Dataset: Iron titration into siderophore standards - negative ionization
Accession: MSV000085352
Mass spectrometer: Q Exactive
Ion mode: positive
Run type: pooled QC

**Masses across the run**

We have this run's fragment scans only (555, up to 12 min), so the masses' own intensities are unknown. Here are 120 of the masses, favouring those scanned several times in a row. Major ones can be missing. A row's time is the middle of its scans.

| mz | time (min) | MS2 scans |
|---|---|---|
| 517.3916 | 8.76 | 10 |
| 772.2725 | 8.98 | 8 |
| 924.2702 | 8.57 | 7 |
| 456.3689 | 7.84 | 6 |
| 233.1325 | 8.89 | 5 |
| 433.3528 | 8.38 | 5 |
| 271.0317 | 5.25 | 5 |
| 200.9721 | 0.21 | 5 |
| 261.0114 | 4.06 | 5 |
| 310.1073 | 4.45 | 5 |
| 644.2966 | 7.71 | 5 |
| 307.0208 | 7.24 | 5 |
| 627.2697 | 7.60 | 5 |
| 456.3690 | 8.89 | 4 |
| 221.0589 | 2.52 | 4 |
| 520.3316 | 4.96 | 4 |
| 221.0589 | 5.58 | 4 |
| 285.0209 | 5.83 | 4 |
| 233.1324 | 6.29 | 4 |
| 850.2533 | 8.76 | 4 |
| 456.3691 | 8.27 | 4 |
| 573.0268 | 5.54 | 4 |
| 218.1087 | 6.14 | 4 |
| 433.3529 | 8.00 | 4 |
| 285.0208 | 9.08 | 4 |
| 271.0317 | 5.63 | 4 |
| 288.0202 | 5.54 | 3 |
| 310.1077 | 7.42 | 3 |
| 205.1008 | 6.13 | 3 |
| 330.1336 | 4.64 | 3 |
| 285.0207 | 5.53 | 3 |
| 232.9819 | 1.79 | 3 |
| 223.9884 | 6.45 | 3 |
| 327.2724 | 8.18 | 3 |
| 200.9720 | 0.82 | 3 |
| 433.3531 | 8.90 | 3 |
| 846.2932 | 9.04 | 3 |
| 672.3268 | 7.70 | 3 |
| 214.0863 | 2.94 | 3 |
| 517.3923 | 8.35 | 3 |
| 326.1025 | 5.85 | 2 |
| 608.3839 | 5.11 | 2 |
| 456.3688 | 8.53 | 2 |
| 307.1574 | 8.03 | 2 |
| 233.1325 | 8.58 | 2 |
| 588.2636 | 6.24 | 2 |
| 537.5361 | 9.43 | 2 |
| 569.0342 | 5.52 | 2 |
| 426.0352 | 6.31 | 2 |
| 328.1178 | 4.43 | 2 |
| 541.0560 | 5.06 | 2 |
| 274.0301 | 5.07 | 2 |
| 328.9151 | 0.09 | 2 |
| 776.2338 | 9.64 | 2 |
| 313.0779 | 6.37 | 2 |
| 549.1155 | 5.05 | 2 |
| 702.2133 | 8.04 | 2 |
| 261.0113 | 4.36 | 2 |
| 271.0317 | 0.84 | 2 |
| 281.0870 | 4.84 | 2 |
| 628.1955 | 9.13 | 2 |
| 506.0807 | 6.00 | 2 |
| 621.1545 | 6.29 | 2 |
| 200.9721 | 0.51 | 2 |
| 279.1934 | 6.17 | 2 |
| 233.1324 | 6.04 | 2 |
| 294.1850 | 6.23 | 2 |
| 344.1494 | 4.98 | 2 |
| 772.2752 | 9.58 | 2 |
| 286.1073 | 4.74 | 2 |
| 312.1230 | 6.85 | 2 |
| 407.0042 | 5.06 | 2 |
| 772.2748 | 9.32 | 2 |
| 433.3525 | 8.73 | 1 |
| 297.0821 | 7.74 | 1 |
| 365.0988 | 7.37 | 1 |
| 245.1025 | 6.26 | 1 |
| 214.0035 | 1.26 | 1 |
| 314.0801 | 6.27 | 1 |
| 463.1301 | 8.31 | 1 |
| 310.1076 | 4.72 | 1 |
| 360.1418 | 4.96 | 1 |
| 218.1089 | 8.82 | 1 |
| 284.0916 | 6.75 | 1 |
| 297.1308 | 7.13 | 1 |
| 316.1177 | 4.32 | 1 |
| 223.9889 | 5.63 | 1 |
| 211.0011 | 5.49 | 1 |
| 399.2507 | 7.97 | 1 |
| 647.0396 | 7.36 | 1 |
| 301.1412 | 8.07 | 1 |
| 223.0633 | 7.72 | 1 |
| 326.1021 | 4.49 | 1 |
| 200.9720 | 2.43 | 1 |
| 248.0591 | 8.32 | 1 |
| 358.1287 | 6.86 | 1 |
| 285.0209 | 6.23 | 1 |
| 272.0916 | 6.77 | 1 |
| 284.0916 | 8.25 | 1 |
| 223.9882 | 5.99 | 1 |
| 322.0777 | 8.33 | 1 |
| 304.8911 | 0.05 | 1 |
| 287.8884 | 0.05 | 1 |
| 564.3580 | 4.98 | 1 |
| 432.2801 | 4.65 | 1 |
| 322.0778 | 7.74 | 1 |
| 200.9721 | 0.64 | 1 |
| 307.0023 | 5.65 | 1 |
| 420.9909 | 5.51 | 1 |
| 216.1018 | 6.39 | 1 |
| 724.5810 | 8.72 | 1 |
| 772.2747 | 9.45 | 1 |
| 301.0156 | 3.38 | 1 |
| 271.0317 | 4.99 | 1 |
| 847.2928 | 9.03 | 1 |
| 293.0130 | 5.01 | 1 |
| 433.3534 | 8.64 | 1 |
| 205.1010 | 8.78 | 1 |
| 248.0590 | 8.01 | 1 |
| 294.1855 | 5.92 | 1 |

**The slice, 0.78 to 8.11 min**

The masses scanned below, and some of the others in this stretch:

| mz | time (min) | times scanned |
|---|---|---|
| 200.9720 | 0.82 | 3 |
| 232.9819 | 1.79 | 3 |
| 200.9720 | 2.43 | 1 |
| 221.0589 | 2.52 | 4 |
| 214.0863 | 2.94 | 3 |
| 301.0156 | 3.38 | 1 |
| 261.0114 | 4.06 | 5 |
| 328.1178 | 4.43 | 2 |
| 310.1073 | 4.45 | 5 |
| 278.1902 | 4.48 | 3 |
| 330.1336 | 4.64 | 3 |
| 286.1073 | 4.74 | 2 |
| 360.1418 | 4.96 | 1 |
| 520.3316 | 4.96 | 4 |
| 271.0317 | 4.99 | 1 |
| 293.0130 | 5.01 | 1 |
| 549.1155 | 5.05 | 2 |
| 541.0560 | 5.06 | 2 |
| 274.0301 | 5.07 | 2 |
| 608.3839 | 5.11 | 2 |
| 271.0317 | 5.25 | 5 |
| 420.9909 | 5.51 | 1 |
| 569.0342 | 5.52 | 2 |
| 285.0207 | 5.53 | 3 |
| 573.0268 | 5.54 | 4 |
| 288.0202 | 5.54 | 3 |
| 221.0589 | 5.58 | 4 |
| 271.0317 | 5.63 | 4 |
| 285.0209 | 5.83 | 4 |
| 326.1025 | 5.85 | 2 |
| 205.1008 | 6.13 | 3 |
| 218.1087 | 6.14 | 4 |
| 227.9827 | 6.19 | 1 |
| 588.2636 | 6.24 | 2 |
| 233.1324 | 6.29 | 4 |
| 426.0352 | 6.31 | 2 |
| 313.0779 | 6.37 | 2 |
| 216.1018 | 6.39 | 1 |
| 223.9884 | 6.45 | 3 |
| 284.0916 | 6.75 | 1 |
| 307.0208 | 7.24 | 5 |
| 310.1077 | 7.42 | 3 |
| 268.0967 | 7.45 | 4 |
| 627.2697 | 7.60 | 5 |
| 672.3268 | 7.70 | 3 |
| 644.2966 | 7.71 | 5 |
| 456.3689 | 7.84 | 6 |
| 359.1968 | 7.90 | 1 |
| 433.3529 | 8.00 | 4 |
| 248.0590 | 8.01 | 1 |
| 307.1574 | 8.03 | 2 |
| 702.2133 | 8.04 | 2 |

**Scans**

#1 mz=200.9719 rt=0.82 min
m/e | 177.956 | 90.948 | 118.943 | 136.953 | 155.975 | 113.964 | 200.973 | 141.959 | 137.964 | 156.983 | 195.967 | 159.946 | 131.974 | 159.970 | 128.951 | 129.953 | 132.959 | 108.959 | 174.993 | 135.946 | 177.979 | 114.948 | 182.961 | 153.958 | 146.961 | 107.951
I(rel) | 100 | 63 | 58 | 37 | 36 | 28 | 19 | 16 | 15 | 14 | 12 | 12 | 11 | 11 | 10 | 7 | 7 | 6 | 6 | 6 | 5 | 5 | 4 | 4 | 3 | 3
Reads as inorganic or metal-containing ion. Confidence 0.80.

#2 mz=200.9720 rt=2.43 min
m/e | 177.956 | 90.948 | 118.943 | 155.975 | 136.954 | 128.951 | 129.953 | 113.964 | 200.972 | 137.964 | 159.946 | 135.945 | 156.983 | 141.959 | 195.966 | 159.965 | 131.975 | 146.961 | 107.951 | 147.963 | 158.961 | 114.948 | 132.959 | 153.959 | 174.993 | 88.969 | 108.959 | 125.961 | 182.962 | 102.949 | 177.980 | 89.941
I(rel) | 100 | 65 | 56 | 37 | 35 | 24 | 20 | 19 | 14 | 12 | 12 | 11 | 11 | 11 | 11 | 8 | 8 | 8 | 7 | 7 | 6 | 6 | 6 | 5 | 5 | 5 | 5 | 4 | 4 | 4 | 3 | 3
Reads as inorganic or metal-containing ion. Confidence 0.80.

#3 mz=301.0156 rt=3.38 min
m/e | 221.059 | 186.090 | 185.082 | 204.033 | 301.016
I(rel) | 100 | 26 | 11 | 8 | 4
Precursor loses SO3 to 221.059. Formula candidates: C10H10ClN4O3S+ 0.36. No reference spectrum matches.

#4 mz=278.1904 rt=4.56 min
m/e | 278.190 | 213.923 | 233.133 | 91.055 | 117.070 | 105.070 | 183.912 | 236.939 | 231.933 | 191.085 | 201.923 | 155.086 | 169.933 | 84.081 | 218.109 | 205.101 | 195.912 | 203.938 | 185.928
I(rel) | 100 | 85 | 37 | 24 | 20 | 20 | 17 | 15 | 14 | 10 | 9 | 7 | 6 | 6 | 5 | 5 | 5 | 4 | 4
Ion formula C20H24N+; adduct and structure open.

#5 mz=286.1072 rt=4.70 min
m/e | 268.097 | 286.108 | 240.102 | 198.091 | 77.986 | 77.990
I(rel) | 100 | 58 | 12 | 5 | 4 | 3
C16H16NO4+; most likely C16H15NO4 as [M+H]+. No structure assigned. Confidence 0.81.
Fragment ions:
  286.108 = C16H16NO4+ (precursor)
  268.097 = C16H14NO3+ (H2O lost)
  240.102 = C15H14NO2+ (CH2O2 lost)
  198.091 = C13H12NO+ (C3H4O3 lost)
Structure candidates for C16H15NO4 [M+H]+, most likely first:
  Coumarin 343, O=C(O)c1cc2cc3c4c(c2oc1=O)CCCN4CCC3 0.32
  other 0.68

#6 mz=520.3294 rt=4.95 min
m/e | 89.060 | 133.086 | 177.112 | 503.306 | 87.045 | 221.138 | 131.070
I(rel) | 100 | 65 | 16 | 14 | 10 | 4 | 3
By mass alone: 133.086 C6H13O3+, 89.060 C4H9O2+, 87.045 C4H7O2+. Formula candidates: C26H50NO7S+ 0.39. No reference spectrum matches.

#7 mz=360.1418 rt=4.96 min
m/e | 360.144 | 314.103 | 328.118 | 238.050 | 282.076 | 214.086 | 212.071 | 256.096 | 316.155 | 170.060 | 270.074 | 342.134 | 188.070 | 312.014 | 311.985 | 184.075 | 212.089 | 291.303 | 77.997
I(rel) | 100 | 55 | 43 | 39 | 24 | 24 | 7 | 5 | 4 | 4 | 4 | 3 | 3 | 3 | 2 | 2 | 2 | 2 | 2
Ion formula probably C19H22NO6+. Confidence 0.63.
Fragment ions:
  360.144 = C19H22NO6+ (precursor)
  342.134 = C19H20NO5+ (H2O lost)
  328.118 = C18H18NO5+ (CH4O lost)
  316.155 = C18H22NO4+ (CO2 lost)
  314.103 = C17H16NO5+ (C2H6O lost)
  282.076 = C16H12NO4+
  214.086 = C13H12NO2+ (C6H10O4 lost)
  212.071 = C13H10NO2+ (C6H12O4 lost)
  188.070 = C11H10NO2+ (C8H12O4 lost)
  170.060 = C11H8NO+ (C8H14O5 lost)
Structure candidates for C19H21NO6 [M+H]+, most likely first:
  Oxodipine, CCOC(=O)C1=C(C)NC(C)=C(C(=O)OC)C1c1cccc2c1OCO2 0.21
  other 0.79

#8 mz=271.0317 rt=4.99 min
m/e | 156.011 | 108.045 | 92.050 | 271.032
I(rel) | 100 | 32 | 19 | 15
[M+H]+ of sulfamethizole (C9H10N4O2S2); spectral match. Cc1nnc(NS(=O)(=O)c2ccc(N)cc2)s1.
Fragment ions:
  271.032 = C9H11N4O2S2+ (precursor)
  156.011 = C6H6NO2S+ (piece *S(=O)(=O)c1ccc(N)cc1)
  108.045 = C6H6NO+ (C3H5N3OS2 lost)
  92.050 = C6H6N+ (piece *c1ccc(N)cc1)

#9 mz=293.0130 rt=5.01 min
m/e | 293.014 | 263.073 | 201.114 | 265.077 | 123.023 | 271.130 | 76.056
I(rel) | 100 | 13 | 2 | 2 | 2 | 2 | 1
Elutes with scan 8, and the two masses fit one molecule, C9H10N4O2S2, as [M+H]+ there and [M+Na]+ here. So this ion is probably C9H10N4NaO2S2+.

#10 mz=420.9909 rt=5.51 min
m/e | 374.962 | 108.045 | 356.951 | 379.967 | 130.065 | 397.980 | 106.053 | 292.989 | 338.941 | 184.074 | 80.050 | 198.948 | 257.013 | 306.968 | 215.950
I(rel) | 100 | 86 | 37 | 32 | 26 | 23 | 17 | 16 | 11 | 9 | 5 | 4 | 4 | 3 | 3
By mass alone: 130.065 C9H8N+, 108.045 C6H6NO+. No formula scored well. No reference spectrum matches.

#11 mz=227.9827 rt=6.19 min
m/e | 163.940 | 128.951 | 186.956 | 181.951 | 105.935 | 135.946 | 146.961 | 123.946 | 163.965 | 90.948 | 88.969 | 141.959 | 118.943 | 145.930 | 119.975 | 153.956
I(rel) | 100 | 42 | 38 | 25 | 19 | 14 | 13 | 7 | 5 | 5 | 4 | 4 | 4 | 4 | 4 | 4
Reads as inorganic or metal-containing ion. Confidence 0.80.

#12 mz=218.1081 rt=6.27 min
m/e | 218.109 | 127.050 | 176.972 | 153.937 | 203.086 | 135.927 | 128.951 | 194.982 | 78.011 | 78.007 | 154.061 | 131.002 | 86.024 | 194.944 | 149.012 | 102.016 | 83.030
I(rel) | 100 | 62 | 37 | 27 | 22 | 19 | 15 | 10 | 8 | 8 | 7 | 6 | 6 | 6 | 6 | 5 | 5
No formula scored well. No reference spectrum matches.

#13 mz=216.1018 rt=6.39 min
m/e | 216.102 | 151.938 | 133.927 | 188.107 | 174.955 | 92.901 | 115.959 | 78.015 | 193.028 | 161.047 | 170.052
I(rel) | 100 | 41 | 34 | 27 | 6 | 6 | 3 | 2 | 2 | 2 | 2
Ion formula probably C13H14NO2+. The call may need more than this one scan.

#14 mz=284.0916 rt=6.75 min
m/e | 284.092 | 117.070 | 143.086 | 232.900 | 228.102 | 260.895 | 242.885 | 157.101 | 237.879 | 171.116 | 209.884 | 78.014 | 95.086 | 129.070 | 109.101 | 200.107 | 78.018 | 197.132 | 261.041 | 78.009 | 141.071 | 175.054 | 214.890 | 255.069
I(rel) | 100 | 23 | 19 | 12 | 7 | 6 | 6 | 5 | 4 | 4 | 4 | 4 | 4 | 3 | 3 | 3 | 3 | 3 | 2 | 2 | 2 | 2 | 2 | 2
Ion formula probably C16H14NO4+. This scan alone may not settle the call.

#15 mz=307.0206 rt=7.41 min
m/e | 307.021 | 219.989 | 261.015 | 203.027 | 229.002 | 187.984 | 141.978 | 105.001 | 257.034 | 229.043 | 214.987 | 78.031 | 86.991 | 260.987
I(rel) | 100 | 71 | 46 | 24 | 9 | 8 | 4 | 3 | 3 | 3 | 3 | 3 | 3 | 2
[M+H]+ of C13H10N2O3S2; best candidate, uncertain: O=C(O)C1CSC(c2csc(-c3ccccc3O)n2)=N1. Confidence 0.53. Class: Carboxylic acids and derivatives.
Fragment ions:
  307.021 = C13H11N2O3S2+ (precursor)
  261.015 = C12H9N2OS2+ (CH2O2 lost)
  229.043 = C12H9N2OS+ (CH2O2S lost)
  229.002 = C12H7NS2+•
  219.989 = C10H6NOS2+ (C3H5NO2 lost)
  203.027 = C10H7N2OS+ (C3H4O2S lost)
  187.984 = C6H6NO2S2+ (C7H5NO lost)
  141.978 = C5H4NS2+ (C8H7NO3 lost)
  105.001 = C3H5O2S+
Structure candidates for C13H10N2O3S2 [M+H]+, most likely first:
  O=C(O)C1CSC(c2csc(-c3ccccc3O)n2)=N1 0.53
  C=COc1ccc2nc(C3=NC(C(=O)O)CS3)sc2c1 0.06
  O=C(O)C1CSC(C=Cc2nc3ccc(O)cc3s2)=N1 0.03
  other 0.38

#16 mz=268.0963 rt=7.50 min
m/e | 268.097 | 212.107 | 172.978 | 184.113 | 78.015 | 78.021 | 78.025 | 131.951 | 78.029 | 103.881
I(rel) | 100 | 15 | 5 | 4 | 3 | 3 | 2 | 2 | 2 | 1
Ion formula probably C16H14NO3+. Confidence 0.71.
Fragment ions:
  268.097 = C16H14NO3+ (precursor)
  212.107 = C14H14NO+ (C2O2 lost)
  184.113 = C13H14N+ (C3O3 lost)

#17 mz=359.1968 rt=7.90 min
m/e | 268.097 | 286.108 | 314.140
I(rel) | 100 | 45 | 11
Ion formula probably C20H27N2O4+. Much of the strong signal is not assigned to this ion.

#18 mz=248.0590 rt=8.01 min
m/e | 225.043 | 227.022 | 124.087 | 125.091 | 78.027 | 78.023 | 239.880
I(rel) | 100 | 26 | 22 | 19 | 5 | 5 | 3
Reads as siloxane background ion. Confidence 0.95.

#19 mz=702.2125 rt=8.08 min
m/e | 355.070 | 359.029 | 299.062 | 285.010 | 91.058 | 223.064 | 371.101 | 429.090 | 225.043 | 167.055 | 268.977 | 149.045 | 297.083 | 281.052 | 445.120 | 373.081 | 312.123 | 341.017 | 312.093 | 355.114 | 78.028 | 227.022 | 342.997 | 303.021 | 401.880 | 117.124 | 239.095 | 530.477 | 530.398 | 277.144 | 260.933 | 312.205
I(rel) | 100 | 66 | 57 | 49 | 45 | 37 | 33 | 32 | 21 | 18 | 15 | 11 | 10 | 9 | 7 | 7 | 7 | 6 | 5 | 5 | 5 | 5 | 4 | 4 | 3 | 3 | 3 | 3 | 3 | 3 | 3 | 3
Reads as siloxane background ion. Confidence 0.95.

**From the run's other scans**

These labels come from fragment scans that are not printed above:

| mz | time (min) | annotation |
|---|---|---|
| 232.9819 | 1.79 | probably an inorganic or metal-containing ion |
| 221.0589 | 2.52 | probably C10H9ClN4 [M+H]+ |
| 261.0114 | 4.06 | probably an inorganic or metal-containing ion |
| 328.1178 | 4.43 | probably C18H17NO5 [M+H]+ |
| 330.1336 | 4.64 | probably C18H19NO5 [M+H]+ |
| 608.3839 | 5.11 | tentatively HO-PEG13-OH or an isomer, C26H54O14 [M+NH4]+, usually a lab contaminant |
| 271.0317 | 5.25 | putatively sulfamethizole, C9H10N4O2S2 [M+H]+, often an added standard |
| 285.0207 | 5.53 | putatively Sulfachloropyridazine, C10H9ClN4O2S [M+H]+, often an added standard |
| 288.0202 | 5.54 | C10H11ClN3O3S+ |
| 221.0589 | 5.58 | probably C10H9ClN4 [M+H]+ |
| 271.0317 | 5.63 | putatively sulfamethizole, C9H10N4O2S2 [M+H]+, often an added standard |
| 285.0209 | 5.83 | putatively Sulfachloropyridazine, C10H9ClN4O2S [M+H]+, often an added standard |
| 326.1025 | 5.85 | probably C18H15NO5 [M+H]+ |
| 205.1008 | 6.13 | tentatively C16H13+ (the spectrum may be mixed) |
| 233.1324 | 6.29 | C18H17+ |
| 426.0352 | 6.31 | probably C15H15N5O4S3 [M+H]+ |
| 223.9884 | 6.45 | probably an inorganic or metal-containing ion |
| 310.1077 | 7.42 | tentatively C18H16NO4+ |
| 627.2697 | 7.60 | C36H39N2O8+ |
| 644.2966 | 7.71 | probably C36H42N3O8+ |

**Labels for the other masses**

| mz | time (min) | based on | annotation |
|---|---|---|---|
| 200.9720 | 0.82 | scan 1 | probably an inorganic or metal-containing ion |
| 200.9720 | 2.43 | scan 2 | probably an inorganic or metal-containing ion |
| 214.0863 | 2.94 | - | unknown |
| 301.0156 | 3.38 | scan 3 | unknown |
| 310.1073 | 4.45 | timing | probably [M+H-H2O]+ of the molecule that gives 328.1178 (C18H17NO5) |
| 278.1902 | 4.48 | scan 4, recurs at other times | probably C20H24N+ (perhaps background, or a peak's tail) |
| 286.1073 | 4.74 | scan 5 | probably C16H15NO4 [M+H]+ |
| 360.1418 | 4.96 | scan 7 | tentatively C19H22NO6+ |
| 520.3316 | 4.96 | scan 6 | unknown |
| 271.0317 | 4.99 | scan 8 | putatively sulfamethizole, C9H10N4O2S2 [M+H]+, often an added standard |
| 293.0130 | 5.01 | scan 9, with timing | probably [M+Na]+ of the molecule that gives 271.0317 (putatively sulfamethizole), often an added standard |
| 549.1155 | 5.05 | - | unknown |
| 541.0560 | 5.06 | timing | probably [2M+H]+ of the molecule that gives 271.0317 (putatively sulfamethizole), often an added standard |
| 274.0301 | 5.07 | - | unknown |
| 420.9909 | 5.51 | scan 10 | unknown |
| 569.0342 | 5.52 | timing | probably [2M+H]+ of the molecule that gives 285.0207 (putatively Sulfachloropyridazine), often an added standard |
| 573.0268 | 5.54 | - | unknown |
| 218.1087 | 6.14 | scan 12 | unknown |
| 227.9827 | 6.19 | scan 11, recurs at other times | probably an inorganic or metal-containing ion (perhaps background, or a peak's tail) |
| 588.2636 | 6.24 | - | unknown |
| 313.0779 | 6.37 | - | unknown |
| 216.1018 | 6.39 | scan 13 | tentatively C13H14NO2+ |
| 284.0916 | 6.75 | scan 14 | tentatively C16H14NO4+ |
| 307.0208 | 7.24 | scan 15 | tentatively O=C(O)C1CSC(c2csc(-c3ccccc3O)n2)=N1, C13H10N2O3S2 [M+H]+ |
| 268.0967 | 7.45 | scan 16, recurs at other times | tentatively C16H14NO3+ (perhaps background, or a peak's tail) |
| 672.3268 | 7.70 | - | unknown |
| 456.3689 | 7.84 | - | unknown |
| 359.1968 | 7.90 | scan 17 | tentatively C20H27N2O4+ (the spectrum may be mixed) |
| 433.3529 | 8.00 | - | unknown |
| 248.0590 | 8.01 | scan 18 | probably a siloxane background ion |
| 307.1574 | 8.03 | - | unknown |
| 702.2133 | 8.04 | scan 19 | probably a siloxane background ion |

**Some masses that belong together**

- At 4.43 min, 2 masses probably come from one molecule, C18H17NO5: 328.1178 [M+H]+ and 310.1073 [M+H-H2O]+.
- At 4.99 min, 3 masses probably come from one molecule, putatively sulfamethizole (C9H10N4O2S2), often an added standard: 271.0317 [M+H]+, 293.0130 [M+Na]+ and 541.0560 [2M+H]+.
- At 5.53 min, 2 masses probably come from one molecule, putatively Sulfachloropyridazine (C10H9ClN4O2S), often an added standard: 285.0207 [M+H]+ and 569.0342 [2M+H]+.